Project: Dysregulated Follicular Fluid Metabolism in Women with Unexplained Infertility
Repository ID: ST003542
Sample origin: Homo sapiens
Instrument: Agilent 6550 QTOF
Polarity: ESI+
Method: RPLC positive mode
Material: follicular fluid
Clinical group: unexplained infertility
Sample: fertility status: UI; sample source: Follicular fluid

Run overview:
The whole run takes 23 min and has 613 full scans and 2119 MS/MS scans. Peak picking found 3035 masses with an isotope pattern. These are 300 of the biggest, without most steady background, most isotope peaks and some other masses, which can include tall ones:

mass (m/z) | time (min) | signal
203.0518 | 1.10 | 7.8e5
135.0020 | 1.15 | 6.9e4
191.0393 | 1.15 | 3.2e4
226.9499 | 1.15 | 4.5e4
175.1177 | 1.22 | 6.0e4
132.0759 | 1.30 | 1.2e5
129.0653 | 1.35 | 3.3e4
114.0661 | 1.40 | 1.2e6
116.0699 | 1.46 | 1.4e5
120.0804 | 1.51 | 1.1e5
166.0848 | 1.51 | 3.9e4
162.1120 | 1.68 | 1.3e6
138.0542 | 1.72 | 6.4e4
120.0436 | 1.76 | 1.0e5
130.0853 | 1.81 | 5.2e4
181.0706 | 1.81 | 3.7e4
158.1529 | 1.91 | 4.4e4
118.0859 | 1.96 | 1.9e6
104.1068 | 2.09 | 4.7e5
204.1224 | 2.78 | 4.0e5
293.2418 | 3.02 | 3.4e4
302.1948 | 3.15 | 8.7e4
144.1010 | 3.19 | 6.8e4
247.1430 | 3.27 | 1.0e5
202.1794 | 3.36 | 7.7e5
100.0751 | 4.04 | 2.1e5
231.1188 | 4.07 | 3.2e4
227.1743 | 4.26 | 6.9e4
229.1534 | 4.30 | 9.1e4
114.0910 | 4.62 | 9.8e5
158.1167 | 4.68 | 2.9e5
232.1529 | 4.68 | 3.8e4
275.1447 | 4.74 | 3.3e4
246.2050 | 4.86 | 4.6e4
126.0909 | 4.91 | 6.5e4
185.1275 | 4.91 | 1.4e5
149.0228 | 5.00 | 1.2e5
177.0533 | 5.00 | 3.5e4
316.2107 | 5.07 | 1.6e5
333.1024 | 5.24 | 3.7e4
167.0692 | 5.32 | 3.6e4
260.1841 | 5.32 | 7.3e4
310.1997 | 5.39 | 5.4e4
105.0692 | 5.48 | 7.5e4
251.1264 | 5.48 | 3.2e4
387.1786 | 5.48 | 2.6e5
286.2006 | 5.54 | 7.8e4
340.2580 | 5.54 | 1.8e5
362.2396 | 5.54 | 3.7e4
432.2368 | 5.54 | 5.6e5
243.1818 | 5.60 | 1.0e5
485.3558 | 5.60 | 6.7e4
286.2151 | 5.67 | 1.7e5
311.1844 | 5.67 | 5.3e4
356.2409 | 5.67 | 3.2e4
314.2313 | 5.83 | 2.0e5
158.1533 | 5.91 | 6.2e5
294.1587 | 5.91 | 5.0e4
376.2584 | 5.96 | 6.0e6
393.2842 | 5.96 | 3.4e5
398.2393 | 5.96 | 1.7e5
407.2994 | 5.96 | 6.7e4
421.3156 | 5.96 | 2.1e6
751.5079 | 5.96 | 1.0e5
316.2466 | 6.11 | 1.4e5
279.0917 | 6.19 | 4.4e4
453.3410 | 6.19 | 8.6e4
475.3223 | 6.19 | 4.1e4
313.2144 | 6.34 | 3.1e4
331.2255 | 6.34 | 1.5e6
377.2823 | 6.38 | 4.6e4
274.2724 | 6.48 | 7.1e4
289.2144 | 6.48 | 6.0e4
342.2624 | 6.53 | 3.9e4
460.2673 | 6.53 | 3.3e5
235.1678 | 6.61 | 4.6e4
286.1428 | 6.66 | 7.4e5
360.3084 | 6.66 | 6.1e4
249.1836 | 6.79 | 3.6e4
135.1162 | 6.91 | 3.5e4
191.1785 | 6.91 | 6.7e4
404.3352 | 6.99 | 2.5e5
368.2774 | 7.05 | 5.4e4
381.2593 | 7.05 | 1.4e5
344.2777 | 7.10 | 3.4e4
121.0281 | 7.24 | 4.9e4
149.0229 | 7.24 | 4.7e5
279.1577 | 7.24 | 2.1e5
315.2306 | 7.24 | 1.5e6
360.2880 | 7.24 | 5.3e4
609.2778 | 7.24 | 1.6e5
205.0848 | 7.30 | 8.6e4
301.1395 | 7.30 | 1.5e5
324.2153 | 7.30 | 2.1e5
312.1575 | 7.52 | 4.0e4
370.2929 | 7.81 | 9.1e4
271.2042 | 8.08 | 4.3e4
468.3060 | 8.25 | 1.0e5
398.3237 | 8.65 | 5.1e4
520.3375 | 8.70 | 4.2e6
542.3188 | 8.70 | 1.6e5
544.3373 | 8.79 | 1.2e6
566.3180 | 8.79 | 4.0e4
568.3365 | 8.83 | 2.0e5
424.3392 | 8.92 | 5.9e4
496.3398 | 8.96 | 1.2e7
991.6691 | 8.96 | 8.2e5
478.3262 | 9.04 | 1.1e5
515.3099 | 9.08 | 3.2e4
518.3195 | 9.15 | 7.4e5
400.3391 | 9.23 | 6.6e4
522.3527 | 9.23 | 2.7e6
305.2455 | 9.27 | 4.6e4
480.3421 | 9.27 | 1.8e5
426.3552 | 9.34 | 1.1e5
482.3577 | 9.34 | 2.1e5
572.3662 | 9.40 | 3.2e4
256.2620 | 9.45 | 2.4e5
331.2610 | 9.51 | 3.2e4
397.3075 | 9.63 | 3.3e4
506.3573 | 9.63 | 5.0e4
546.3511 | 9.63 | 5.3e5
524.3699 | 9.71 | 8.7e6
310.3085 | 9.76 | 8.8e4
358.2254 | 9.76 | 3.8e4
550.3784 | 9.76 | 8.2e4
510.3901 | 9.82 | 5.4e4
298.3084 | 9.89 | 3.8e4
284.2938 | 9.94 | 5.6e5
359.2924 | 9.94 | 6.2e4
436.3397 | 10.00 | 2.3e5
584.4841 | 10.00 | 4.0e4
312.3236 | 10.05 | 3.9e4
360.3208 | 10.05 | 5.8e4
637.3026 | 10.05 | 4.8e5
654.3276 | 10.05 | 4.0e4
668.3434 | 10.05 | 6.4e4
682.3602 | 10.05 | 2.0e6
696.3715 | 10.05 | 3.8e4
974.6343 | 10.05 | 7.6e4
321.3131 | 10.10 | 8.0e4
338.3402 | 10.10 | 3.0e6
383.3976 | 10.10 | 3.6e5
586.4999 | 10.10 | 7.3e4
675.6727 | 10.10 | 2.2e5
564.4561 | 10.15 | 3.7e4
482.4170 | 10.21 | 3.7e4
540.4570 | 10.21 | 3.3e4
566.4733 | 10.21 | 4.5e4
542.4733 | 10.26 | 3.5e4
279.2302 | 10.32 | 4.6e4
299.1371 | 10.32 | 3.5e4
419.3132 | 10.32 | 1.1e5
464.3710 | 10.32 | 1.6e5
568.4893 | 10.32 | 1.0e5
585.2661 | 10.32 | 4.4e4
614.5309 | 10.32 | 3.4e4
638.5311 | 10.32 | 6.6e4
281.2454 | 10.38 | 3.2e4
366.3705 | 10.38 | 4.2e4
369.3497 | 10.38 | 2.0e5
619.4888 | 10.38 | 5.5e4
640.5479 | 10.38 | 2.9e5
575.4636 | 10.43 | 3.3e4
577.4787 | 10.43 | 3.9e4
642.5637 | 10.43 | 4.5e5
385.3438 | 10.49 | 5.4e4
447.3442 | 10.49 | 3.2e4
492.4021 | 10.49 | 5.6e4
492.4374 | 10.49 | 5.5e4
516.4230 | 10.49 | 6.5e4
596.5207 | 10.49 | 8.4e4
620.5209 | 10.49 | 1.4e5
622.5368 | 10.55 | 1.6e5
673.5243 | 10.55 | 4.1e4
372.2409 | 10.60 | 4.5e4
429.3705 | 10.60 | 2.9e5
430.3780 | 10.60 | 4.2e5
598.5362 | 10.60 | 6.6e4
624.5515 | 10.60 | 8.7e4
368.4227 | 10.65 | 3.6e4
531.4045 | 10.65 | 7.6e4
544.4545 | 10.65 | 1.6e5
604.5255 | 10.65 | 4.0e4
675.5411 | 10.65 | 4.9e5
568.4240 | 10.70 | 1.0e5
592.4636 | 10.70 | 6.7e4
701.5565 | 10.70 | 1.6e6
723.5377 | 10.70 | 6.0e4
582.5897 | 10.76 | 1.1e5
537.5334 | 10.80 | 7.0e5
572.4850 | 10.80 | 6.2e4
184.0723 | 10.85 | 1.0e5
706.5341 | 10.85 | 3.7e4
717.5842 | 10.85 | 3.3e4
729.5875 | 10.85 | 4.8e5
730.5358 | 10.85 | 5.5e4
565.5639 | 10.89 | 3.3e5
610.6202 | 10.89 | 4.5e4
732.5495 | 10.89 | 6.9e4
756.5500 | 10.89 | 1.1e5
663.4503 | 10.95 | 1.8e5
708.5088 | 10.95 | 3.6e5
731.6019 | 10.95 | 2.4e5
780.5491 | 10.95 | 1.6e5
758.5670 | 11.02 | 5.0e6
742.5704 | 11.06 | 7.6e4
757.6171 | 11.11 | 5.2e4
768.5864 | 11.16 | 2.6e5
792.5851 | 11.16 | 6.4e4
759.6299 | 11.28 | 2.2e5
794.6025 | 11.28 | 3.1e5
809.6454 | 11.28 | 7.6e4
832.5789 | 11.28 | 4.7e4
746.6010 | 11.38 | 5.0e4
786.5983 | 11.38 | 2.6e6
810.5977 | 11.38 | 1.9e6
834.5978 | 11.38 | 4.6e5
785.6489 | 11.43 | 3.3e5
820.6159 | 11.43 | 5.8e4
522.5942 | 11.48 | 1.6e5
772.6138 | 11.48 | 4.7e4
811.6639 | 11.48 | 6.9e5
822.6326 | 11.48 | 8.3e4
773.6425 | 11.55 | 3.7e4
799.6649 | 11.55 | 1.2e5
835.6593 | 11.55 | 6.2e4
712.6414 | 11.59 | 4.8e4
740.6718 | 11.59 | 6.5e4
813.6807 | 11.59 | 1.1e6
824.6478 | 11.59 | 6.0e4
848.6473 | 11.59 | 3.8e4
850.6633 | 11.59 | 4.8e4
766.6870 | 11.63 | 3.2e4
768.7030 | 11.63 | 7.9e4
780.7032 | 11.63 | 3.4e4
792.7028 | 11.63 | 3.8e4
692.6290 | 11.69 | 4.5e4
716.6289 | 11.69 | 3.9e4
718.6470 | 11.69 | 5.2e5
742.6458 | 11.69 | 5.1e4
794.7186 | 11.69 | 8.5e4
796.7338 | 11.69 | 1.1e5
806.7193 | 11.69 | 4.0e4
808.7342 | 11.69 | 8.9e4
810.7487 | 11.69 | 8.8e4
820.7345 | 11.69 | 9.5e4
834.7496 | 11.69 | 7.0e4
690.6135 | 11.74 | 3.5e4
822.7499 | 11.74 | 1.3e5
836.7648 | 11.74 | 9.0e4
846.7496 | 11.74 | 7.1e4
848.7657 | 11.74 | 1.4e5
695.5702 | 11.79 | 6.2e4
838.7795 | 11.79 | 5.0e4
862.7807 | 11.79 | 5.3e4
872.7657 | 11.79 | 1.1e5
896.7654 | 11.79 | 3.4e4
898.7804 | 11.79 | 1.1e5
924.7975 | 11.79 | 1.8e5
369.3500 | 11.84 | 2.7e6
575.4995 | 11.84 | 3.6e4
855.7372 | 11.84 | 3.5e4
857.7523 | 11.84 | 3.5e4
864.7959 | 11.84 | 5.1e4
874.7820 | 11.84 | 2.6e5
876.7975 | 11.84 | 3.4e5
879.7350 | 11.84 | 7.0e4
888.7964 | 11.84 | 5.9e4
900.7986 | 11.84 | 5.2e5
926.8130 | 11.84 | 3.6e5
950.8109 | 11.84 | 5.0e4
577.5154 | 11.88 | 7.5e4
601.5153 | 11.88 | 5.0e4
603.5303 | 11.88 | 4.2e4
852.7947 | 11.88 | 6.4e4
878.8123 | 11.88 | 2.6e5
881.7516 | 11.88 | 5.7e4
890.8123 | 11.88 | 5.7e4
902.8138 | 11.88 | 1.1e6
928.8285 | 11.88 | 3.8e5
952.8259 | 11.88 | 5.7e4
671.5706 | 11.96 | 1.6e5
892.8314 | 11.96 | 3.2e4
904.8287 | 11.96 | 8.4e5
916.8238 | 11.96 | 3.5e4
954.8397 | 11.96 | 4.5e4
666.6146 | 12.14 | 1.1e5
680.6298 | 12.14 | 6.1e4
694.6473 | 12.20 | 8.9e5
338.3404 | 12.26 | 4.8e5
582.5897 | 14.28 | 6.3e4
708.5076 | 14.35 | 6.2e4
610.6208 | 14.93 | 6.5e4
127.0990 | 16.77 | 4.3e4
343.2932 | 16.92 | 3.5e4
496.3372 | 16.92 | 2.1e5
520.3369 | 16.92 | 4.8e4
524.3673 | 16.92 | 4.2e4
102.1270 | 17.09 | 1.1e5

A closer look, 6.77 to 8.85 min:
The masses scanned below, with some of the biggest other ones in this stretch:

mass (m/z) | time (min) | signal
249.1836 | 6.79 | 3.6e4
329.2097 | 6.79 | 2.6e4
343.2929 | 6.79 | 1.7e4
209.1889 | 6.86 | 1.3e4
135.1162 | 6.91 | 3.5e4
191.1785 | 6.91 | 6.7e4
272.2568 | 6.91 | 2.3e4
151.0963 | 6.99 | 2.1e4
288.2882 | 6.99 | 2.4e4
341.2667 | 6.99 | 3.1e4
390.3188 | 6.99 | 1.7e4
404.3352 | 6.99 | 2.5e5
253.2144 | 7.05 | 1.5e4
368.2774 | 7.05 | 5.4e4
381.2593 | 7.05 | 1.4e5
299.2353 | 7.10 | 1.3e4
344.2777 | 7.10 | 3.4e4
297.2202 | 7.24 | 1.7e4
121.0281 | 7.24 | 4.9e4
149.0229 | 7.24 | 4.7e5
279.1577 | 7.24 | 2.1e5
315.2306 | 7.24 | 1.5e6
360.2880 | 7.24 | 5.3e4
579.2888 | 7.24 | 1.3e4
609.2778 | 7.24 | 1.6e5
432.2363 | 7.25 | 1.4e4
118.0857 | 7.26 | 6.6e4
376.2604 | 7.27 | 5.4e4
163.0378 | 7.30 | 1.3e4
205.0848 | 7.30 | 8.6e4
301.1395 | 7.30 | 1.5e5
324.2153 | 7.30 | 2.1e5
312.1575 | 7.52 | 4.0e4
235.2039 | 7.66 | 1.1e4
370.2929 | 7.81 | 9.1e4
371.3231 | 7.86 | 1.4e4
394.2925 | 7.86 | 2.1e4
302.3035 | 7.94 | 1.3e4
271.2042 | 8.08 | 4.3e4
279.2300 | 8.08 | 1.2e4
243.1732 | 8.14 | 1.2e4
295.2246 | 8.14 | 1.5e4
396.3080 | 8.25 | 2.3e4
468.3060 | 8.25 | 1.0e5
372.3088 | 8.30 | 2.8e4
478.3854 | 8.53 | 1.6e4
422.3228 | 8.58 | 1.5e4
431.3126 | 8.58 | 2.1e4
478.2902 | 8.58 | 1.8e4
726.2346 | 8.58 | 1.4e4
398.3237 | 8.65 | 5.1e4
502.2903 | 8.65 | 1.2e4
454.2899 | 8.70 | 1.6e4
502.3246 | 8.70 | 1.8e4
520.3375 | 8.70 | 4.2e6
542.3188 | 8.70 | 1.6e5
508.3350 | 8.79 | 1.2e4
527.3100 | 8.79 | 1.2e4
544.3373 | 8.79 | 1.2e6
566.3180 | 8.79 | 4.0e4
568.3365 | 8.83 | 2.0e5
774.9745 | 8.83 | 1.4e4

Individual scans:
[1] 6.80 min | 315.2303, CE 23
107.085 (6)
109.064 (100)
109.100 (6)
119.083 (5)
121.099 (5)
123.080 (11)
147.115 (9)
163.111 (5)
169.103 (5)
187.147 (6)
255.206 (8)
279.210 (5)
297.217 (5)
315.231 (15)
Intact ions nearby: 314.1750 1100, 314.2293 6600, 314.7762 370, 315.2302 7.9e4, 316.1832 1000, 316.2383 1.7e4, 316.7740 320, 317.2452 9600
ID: [M+H]+ of C21H30O2; best candidate, uncertain: progesterone, CC(=O)C1CCC2C3CCC4=CC(=O)CCC4(C)C3CCC12C.
Chance of each structure for C21H30O2 [M+H]+:
  progesterone, CC(=O)C1CCC2C3CCC4=CC(=O)CCC4(C)C3CCC12C, p=57%
  C=C1CCC(O)CC1=CC=C1CCCC2(C)C(C(C)=O)CCC12, p=8%
  CC(=O)C1CCC2C1CCC1(C)C2CCC2=CC(=O)CCC21C, p=7%
  CC(C)C12CCC3C(CCC4=CC(=O)CCC43C)C1CCC2=O, p=4%
  not listed, p=24%
Peaks:
  m/z 107.085 C8H11+
  m/z 109.064 C7H9O+
  m/z 109.100 C8H13+
  m/z 123.080 C8H11O+
  m/z 147.115 C11H15+
  m/z 163.111 C11H15O+
  m/z 187.147 C14H19+
  m/z 315.231 C21H31O2+ precursor

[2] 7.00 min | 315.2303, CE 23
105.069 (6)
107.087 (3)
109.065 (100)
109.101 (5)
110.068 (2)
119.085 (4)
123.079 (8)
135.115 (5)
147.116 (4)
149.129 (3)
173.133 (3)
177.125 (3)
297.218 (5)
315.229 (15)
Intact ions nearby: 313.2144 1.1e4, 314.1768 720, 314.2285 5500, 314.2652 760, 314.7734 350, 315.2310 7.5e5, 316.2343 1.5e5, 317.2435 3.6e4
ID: [M+H]+ of C21H30O2; best candidate, uncertain: progesterone, CC(=O)C1CCC2C3CCC4=CC(=O)CCC4(C)C3CCC12C. Class: Steroids and steroid derivatives.
Chance of each structure for C21H30O2 [M+H]+:
  progesterone, CC(=O)C1CCC2C3CCC4=CC(=O)CCC4(C)C3CCC12C, p=58%
  C=C1CCC(O)CC1=CC=C1CCCC2(C)C(C(C)=O)CCC12, p=8%
  CC(=O)C1CCC2C1CCC1(C)C2CCC2=CC(=O)CCC21C, p=7%
  CC(C)C12CCC3C(CCC4=CC(=O)CCC43C)C1CCC2=O, p=4%
  not listed, p=23%
Peaks:
  m/z 105.069 C8H9+
  m/z 109.065 C7H9O+
  m/z 109.101 C8H13+
  m/z 123.079 C8H11O+
  m/z 135.115 C10H15+
  m/z 147.116 C11H15+
  m/z 315.229 C21H31O2+ precursor

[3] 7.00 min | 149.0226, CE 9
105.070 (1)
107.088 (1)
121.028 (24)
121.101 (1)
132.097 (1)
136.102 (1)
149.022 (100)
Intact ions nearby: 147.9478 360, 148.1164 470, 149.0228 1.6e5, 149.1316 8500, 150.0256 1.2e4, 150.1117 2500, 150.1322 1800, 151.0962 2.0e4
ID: The ion is C8H5O3+.
Peaks:
  m/z 121.028 C7H5O2+
  m/z 149.022 C8H5O3+ precursor

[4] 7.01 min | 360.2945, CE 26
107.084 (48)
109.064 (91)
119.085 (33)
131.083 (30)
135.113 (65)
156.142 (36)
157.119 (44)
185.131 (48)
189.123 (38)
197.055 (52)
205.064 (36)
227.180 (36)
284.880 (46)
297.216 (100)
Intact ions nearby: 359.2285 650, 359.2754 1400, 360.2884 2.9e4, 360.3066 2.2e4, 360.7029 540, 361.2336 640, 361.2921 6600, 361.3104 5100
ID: Small ions: 119.085 C9H11+, 109.064 C7H9O+.

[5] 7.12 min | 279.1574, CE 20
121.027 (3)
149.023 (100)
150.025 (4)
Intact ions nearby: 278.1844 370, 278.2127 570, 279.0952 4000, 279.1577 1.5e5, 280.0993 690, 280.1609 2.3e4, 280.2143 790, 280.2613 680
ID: C16H23O4+; most likely C16H22O4 as [M+H]+. No structure assigned. Class: Benzene and substituted derivatives.
Peaks:
  m/z 149.023 C8H5O3+

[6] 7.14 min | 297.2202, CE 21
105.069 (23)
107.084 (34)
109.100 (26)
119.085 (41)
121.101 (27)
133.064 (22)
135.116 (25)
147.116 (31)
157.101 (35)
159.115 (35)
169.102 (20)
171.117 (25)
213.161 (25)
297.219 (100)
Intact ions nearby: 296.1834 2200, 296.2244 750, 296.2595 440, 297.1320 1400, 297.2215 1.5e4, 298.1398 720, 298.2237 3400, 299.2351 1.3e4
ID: Ion formula probably C21H29O+.
Peaks:
  m/z 105.069 C8H9+
  m/z 107.084 C8H11+
  m/z 109.100 C8H13+
  m/z 119.085 C9H11+
  m/z 121.101 C9H13+
  m/z 133.064 C9H9O+
  m/z 135.116 C10H15+
  m/z 147.116 C11H15+
  m/z 159.115 C12H15+
  m/z 171.117 C13H15+
  m/z 297.219 C21H29O+ precursor

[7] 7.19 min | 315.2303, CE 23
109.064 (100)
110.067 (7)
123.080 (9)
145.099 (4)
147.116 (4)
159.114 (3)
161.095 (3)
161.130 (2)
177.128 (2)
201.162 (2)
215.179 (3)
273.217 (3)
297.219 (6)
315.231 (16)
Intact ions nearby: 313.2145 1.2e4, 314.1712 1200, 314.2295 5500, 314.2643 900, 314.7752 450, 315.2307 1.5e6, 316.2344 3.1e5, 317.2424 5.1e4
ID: [M+H]+ of C21H30O2; best candidate, uncertain: progesterone, CC(=O)C1CCC2C3CCC4=CC(=O)CCC4(C)C3CCC12C.
Chance of each structure for C21H30O2 [M+H]+:
  progesterone, CC(=O)C1CCC2C3CCC4=CC(=O)CCC4(C)C3CCC12C, p=58%
  C=C1CCC(O)CC1=CC=C1CCCC2(C)C(C(C)=O)CCC12, p=8%
  CC(=O)C1CCC2C1CCC1(C)C2CCC2=CC(=O)CCC21C, p=7%
  CC(C)C12CCC3C(CCC4=CC(=O)CCC43C)C1CCC2=O, p=4%
  not listed, p=23%
Peaks:
  m/z 109.064 C7H9O+
  m/z 123.080 C8H11O+
  m/z 145.099 C11H13+
  m/z 297.219 C21H29O+
  m/z 315.231 C21H31O2+ precursor

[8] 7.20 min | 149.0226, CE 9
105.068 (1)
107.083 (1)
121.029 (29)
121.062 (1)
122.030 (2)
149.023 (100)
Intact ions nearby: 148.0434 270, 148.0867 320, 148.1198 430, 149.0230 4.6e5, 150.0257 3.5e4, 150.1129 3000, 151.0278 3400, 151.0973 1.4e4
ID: The ion is C8H5O3+. This scan alone may not settle the call.
Peaks:
  m/z 121.029 C7H5O2+
  m/z 149.023 C8H5O3+ precursor

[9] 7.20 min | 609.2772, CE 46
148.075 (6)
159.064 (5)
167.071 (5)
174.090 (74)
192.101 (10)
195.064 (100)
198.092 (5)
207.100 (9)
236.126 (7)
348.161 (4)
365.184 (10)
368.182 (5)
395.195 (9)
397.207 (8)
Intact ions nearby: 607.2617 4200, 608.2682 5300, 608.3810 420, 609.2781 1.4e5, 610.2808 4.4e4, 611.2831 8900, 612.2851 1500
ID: [M+H]+ of C33H40N2O9, probably Reserpine, COC(=O)C1C2CC3c4[nH]c5cc(OC)ccc5c4CCN3CC2CC(OC(=O)c2cc(OC)c(OC)c(OC)c2)C1OC. Class: Corynanthean-type alkaloids.
Chance of each structure for C33H40N2O9 [M+H]+:
  Reserpine, COC(=O)C1C2CC3c4[nH]c5cc(OC)ccc5c4CCN3CC2CC(OC(=O)c2cc(OC)c(OC)c(OC)c2)C1OC, p=78%
  Methoserpidine, COC(=O)C1C2CC3c4[nH]c5ccc(OC)cc5c4CCN3CC2CC(OC(=O)c2cc(OC)c(OC)c(OC)c2)C1OC, p=9%
  not listed, p=13%
Peaks:
  m/z 148.075 C9H10NO+
  m/z 159.064 C7H11O4+
  m/z 174.090 C11H12NO+
  m/z 192.101 C11H14NO2+
  m/z 195.064 C10H11O4+ (*C(=O)c1cc(OC)c(OC)c(OC)c1)
  m/z 207.100 C12H15O3+
  m/z 236.126 C13H18NO3+
  m/z 365.184 C22H25N2O3+
  m/z 368.182 C22H26NO4+
  m/z 395.195 C23H27N2O4+

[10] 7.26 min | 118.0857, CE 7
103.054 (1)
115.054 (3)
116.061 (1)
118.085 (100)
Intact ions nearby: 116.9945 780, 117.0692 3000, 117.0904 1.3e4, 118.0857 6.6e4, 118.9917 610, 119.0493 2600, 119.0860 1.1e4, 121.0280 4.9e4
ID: The ion is C5H12NO2+. Possibly formed in the source.

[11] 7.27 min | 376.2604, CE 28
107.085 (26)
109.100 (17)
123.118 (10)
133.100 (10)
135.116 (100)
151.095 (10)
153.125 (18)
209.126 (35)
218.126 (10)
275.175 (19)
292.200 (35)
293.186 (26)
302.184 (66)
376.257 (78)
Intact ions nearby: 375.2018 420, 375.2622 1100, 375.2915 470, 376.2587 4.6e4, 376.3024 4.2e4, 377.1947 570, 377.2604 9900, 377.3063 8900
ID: Small ions: 135.116 C10H15+, 133.100 C10H13+, 109.100 C8H13+, 107.085 C8H11+.

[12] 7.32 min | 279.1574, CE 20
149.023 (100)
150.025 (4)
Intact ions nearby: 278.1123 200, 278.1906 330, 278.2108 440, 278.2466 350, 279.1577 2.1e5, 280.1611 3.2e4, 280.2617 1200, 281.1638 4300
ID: C16H23O4+; most likely C16H22O4 as [M+H]+. No structure assigned. Class: Benzene and substituted derivatives.
Peaks:
  m/z 149.023 C8H5O3+

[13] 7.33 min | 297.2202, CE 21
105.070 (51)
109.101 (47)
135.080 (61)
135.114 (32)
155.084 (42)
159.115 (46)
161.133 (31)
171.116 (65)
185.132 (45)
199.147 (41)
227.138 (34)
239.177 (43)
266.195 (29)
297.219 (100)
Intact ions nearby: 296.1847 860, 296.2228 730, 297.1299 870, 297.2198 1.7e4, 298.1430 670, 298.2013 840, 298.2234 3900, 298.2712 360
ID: Ion formula probably C21H29O+.
Peaks:
  m/z 105.070 C8H9+
  m/z 109.101 C8H13+
  m/z 135.080 C9H11O+
  m/z 155.084 C12H11+
  m/z 159.115 C12H15+
  m/z 171.116 C13H15+
  m/z 185.132 C14H17+
  m/z 199.147 C15H19+
  m/z 239.177 C18H23+
  m/z 297.219 C21H29O+ precursor

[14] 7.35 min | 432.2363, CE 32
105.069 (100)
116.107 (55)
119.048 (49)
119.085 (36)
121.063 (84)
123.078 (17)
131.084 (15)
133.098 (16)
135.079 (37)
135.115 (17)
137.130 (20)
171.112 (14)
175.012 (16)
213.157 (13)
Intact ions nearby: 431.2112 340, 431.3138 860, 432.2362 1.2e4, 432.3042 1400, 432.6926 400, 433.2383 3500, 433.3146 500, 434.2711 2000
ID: The ion is C24H34NO6+. This ion alone may not settle the call.
Peaks:
  m/z 105.069 C8H9+
  m/z 119.048 C8H7O+
  m/z 119.085 C9H11+
  m/z 121.063 C8H9O+
  m/z 131.084 C10H11+
  m/z 135.079 C9H11O+

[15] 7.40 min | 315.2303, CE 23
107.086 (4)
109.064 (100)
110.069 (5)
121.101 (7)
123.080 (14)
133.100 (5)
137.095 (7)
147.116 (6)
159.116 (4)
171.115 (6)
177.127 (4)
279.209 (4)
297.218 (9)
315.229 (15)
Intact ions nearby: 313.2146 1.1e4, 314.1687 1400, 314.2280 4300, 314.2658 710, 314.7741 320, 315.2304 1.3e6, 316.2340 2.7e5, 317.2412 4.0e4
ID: [M+H]+ of C21H30O2; best candidate, uncertain: progesterone, CC(=O)C1CCC2C3CCC4=CC(=O)CCC4(C)C3CCC12C. Class: Steroids and steroid derivatives.
Chance of each structure for C21H30O2 [M+H]+:
  progesterone, CC(=O)C1CCC2C3CCC4=CC(=O)CCC4(C)C3CCC12C, p=58%
  C=C1CCC(O)CC1=CC=C1CCCC2(C)C(C(C)=O)CCC12, p=8%
  CC(=O)C1CCC2C1CCC1(C)C2CCC2=CC(=O)CCC21C, p=7%
  CC(C)C12CCC3C(CCC4=CC(=O)CCC43C)C1CCC2=O, p=4%
  not listed, p=23%
Peaks:
  m/z 109.064 C7H9O+
  m/z 121.101 C9H13+
  m/z 123.080 C8H11O+
  m/z 133.100 C10H13+
  m/z 137.095 C9H13O+
  m/z 147.116 C11H15+
  m/z 171.115 C13H15+
  m/z 315.229 C21H31O2+ precursor

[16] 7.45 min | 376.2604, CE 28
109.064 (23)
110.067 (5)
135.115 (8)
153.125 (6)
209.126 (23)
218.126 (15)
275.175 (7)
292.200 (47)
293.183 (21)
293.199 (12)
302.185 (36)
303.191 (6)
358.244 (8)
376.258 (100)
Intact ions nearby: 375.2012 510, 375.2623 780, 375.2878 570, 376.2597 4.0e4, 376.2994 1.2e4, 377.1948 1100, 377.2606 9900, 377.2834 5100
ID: Small ions: 109.064 C7H9O+.

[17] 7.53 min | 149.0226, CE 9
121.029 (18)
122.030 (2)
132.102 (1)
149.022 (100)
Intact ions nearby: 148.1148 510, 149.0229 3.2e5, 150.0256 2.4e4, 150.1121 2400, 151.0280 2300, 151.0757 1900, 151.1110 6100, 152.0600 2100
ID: The ion is C8H5O3+. This scan alone may not settle the call.

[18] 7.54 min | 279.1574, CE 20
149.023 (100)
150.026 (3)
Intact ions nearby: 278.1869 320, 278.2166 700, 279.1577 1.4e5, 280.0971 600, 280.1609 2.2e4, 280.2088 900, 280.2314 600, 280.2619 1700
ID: C16H23O4+; most likely C16H22O4 as [M+H]+. No structure assigned. Class: Benzene and substituted derivatives.
Peaks:
  m/z 149.023 C8H5O3+

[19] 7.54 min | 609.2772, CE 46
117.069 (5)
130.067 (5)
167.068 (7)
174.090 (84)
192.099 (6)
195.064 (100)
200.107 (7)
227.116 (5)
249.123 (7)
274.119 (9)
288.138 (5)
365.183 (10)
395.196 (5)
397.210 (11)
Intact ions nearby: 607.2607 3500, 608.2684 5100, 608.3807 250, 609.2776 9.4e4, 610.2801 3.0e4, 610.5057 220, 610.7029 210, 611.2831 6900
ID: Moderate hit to Reserpine, COC(=O)C1C2CC3c4[nH]c5cc(OC)ccc5c4CCN3CC2CC(OC(=O)c2cc(OC)c(OC)c(OC)c2)C1OC; C33H40N2O9 as [M+H]+. The formula is firmer than the structure. Belongs to Alkaloids and derivatives / Yohimbine alkaloids.
Peaks:
  m/z 174.090 C11H12NO+
  m/z 195.064 C10H11O4+
  m/z 200.107 C13H14NO+
  m/z 227.116 C14H15N2O+
  m/z 365.183 C22H25N2O3+
  m/z 397.210 C23H29N2O4+

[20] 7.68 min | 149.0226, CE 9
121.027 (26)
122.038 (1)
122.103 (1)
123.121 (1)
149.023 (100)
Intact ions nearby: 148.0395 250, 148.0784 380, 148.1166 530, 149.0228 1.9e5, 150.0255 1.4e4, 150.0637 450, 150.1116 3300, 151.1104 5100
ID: The ion is C8H5O3+. Possibly formed in the source.
Peaks:
  m/z 121.027 C7H5O2+
  m/z 149.023 C8H5O3+ precursor

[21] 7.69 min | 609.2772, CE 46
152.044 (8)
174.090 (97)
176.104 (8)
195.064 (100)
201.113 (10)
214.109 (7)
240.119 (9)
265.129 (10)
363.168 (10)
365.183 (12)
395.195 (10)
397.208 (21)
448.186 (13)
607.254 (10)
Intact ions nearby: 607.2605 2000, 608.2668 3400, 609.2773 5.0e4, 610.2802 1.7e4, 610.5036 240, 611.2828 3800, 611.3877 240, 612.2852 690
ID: Level 3: C33H40N2O9 | [M+H]+ | Reserpine or isomer | O(C)C1C(OC(=O)c2cc(OC)c(OC)c(OC)c2)CC2CN3CCc4c([nH]c5cc(OC)ccc45)C3CC2C1C(=O)OC. (Alkaloids and derivatives / Yohimbine alkaloids).
Peaks:
  m/z 174.090 C11H12NO+
  m/z 195.064 C10H11O4+
  m/z 365.183 C22H25N2O3+
  m/z 397.208 C20H31NO7+•

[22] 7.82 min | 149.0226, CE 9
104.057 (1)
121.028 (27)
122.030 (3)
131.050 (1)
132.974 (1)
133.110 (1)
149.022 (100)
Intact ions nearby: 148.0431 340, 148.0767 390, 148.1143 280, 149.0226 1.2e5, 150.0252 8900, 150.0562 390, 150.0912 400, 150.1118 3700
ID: Ion formula probably C8H5O3+.
Peaks:
  m/z 121.028 C7H5O2+
  m/z 149.022 C8H5O3+ precursor

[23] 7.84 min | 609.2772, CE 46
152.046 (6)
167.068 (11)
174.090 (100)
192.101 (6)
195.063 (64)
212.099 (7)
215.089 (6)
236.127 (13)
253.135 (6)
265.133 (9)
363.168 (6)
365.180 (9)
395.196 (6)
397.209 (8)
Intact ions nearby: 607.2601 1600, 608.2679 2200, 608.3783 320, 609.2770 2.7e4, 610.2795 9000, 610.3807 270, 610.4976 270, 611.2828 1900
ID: [M+H]+ of C33H40N2O9. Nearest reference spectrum Reserpine, COC(=O)C1C2CC3c4[nH]c5cc(OC)ccc5c4CCN3CC2CC(OC(=O)c2cc(OC)c(OC)c(OC)c2)C1OC; the fit is partial, so an isomer is as likely.
Peaks:
  m/z 167.068 C9H11O3+
  m/z 174.090 C11H12NO+
  m/z 192.101 C11H14NO2+
  m/z 195.063 C10H11O4+
  m/z 236.127 C13H18NO3+
  m/z 265.133 C17H17N2O+
  m/z 397.209 C23H29N2O4+

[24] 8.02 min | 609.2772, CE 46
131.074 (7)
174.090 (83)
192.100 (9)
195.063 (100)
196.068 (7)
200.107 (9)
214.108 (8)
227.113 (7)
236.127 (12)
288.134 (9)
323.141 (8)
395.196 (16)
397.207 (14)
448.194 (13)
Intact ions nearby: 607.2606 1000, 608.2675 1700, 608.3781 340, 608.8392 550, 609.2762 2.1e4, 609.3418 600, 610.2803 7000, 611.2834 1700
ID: Formula C33H40N2O9, ion [M+H]+. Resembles Reserpine (COC(=O)C1C2CC3c4[nH]c5cc(OC)ccc5c4CCN3CC2CC(OC(=O)c2cc(OC)c(OC)c(OC)c2)C1OC) but not peak for peak; possibly an isomer.
Peaks:
  m/z 174.090 C11H12NO+
  m/z 192.100 C11H14NO2+
  m/z 195.063 C10H11O4+
  m/z 236.127 C13H18NO3+
  m/z 397.207 C20H31NO7+•
  m/z 448.194 C23H30NO8+

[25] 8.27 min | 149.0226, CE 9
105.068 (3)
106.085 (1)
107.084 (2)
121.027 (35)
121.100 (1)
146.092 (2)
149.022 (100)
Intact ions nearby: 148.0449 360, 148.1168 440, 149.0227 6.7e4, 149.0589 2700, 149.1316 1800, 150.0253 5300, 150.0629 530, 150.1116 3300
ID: The ion is C8H5O3+.
Peaks:
  m/z 121.027 C7H5O2+
  m/z 149.022 C8H5O3+ precursor

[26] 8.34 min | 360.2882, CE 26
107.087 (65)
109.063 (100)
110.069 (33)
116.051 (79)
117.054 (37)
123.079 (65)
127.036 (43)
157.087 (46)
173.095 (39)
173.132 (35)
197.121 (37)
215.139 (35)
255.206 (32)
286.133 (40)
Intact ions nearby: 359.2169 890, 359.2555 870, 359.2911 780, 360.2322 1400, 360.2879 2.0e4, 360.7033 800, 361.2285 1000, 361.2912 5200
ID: Ion formula probably C23H38NO2+. Much of the strong signal is not assigned to this ion.

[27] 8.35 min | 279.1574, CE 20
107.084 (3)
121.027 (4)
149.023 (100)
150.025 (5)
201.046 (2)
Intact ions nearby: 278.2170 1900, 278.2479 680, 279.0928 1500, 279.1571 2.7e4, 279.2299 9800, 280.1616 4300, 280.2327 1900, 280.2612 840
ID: C16H23O4+; most likely C16H22O4 as [M+H]+. No structure assigned. Class: Benzene and substituted derivatives.
Peaks:
  m/z 149.023 C8H5O3+

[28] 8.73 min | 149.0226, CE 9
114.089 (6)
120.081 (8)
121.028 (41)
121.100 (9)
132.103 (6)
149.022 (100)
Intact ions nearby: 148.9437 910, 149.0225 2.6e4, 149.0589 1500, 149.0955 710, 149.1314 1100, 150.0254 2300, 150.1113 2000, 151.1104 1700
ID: Mass differences fit CO to 121.028.

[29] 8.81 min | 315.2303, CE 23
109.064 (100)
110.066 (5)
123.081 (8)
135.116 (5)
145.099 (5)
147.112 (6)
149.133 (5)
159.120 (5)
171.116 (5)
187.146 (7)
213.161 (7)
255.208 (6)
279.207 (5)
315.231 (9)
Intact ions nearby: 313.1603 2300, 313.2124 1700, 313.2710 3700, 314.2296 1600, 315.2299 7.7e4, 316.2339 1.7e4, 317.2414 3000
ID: [M+H]+ of C21H30O2; best candidate, uncertain: progesterone, CC(=O)C1CCC2C3CCC4=CC(=O)CCC4(C)C3CCC12C. Class: Steroids and steroid derivatives. This scan alone may not settle the call.
Chance of each structure for C21H30O2 [M+H]+:
  progesterone, CC(=O)C1CCC2C3CCC4=CC(=O)CCC4(C)C3CCC12C, p=56%
  C=C1CCC(O)CC1=CC=C1CCCC2(C)C(C(C)=O)CCC12, p=7%
  CC(=O)C1CCC2C1CCC1(C)C2CCC2=CC(=O)CCC21C, p=6%
  CC(C)C12CCC3C(CCC4=CC(=O)CCC43C)C1CCC2=O, p=4%
  not listed, p=27%
Peaks:
  m/z 109.064 C7H9O+
  m/z 135.116 C10H15+
  m/z 171.116 C13H15+
  m/z 315.231 C21H31O2+ precursor

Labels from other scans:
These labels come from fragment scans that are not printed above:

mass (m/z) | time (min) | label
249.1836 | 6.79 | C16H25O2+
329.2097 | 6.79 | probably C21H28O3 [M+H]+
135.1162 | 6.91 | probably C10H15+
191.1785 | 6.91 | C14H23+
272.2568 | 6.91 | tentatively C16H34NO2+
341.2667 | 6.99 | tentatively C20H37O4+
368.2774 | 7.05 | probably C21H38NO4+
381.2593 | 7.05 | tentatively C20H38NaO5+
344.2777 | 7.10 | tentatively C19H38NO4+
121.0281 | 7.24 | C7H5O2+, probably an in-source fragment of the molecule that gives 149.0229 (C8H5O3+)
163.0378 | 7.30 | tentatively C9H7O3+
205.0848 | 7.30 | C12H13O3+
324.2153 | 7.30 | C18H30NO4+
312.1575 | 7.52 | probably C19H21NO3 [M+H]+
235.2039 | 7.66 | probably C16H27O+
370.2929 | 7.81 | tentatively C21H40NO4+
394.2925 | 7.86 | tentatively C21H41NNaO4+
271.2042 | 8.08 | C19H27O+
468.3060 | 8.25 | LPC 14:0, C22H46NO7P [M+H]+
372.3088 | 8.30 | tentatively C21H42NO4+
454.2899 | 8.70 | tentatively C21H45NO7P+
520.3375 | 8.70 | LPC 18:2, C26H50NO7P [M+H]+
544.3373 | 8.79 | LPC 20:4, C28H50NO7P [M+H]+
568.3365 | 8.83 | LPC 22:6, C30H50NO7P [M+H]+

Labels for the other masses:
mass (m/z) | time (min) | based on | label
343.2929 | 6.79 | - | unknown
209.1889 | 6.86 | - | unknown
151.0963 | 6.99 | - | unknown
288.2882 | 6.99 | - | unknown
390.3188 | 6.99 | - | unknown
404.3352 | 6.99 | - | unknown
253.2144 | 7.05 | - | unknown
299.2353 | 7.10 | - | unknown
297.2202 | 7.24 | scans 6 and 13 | tentatively C21H29O+
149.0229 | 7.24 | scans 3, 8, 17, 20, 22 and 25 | C8H5O3+
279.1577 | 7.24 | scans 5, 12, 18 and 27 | probably C16H22O4 [M+H]+
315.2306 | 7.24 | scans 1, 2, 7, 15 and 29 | tentatively progesterone, C21H30O2 [M+H]+
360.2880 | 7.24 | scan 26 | tentatively C23H38NO2+ (the spectrum may be mixed)
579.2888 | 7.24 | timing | probably [2M+Na]+ of the molecule that gives 279.1577 (C16H22O4)
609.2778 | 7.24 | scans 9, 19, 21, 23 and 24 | likely Reserpine, C33H40N2O9 [M+H]+, often an added standard
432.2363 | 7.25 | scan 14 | probably C24H34NO6+
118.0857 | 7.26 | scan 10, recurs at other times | probably C5H12NO2+ (perhaps background, or a peak's tail)
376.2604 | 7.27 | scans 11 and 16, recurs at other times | unknown (perhaps background, or a peak's tail)
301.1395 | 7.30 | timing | probably [M+Na]+ of the molecule that gives 279.1577 (C16H22O4)
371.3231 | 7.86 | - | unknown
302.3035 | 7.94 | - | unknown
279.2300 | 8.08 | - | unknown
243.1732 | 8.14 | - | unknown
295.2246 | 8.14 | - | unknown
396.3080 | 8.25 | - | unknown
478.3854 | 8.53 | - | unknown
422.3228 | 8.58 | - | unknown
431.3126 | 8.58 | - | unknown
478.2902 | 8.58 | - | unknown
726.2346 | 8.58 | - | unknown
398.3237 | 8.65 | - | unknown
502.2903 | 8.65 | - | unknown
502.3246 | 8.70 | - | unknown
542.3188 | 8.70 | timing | probably [M+Na]+ of the molecule that gives 520.3375 (LPC 18:2)
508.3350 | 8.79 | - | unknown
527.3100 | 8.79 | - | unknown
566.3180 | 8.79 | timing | probably [M+Na]+ of the molecule that gives 544.3373 (LPC 20:4)
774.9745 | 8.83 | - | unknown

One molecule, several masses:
- At 7.24 min, 3 masses probably come from one molecule, C16H22O4: 279.1577 [M+H]+, 301.1395 [M+Na]+ and 579.2888 [2M+Na]+.
- At 8.70 min, 2 masses probably come from one molecule, LPC 18:2 (C26H50NO7P): 520.3375 [M+H]+ and 542.3188 [M+Na]+.
- At 8.79 min, 2 masses probably come from one molecule, LPC 20:4 (C28H50NO7P): 544.3373 [M+H]+ and 566.3180 [M+Na]+.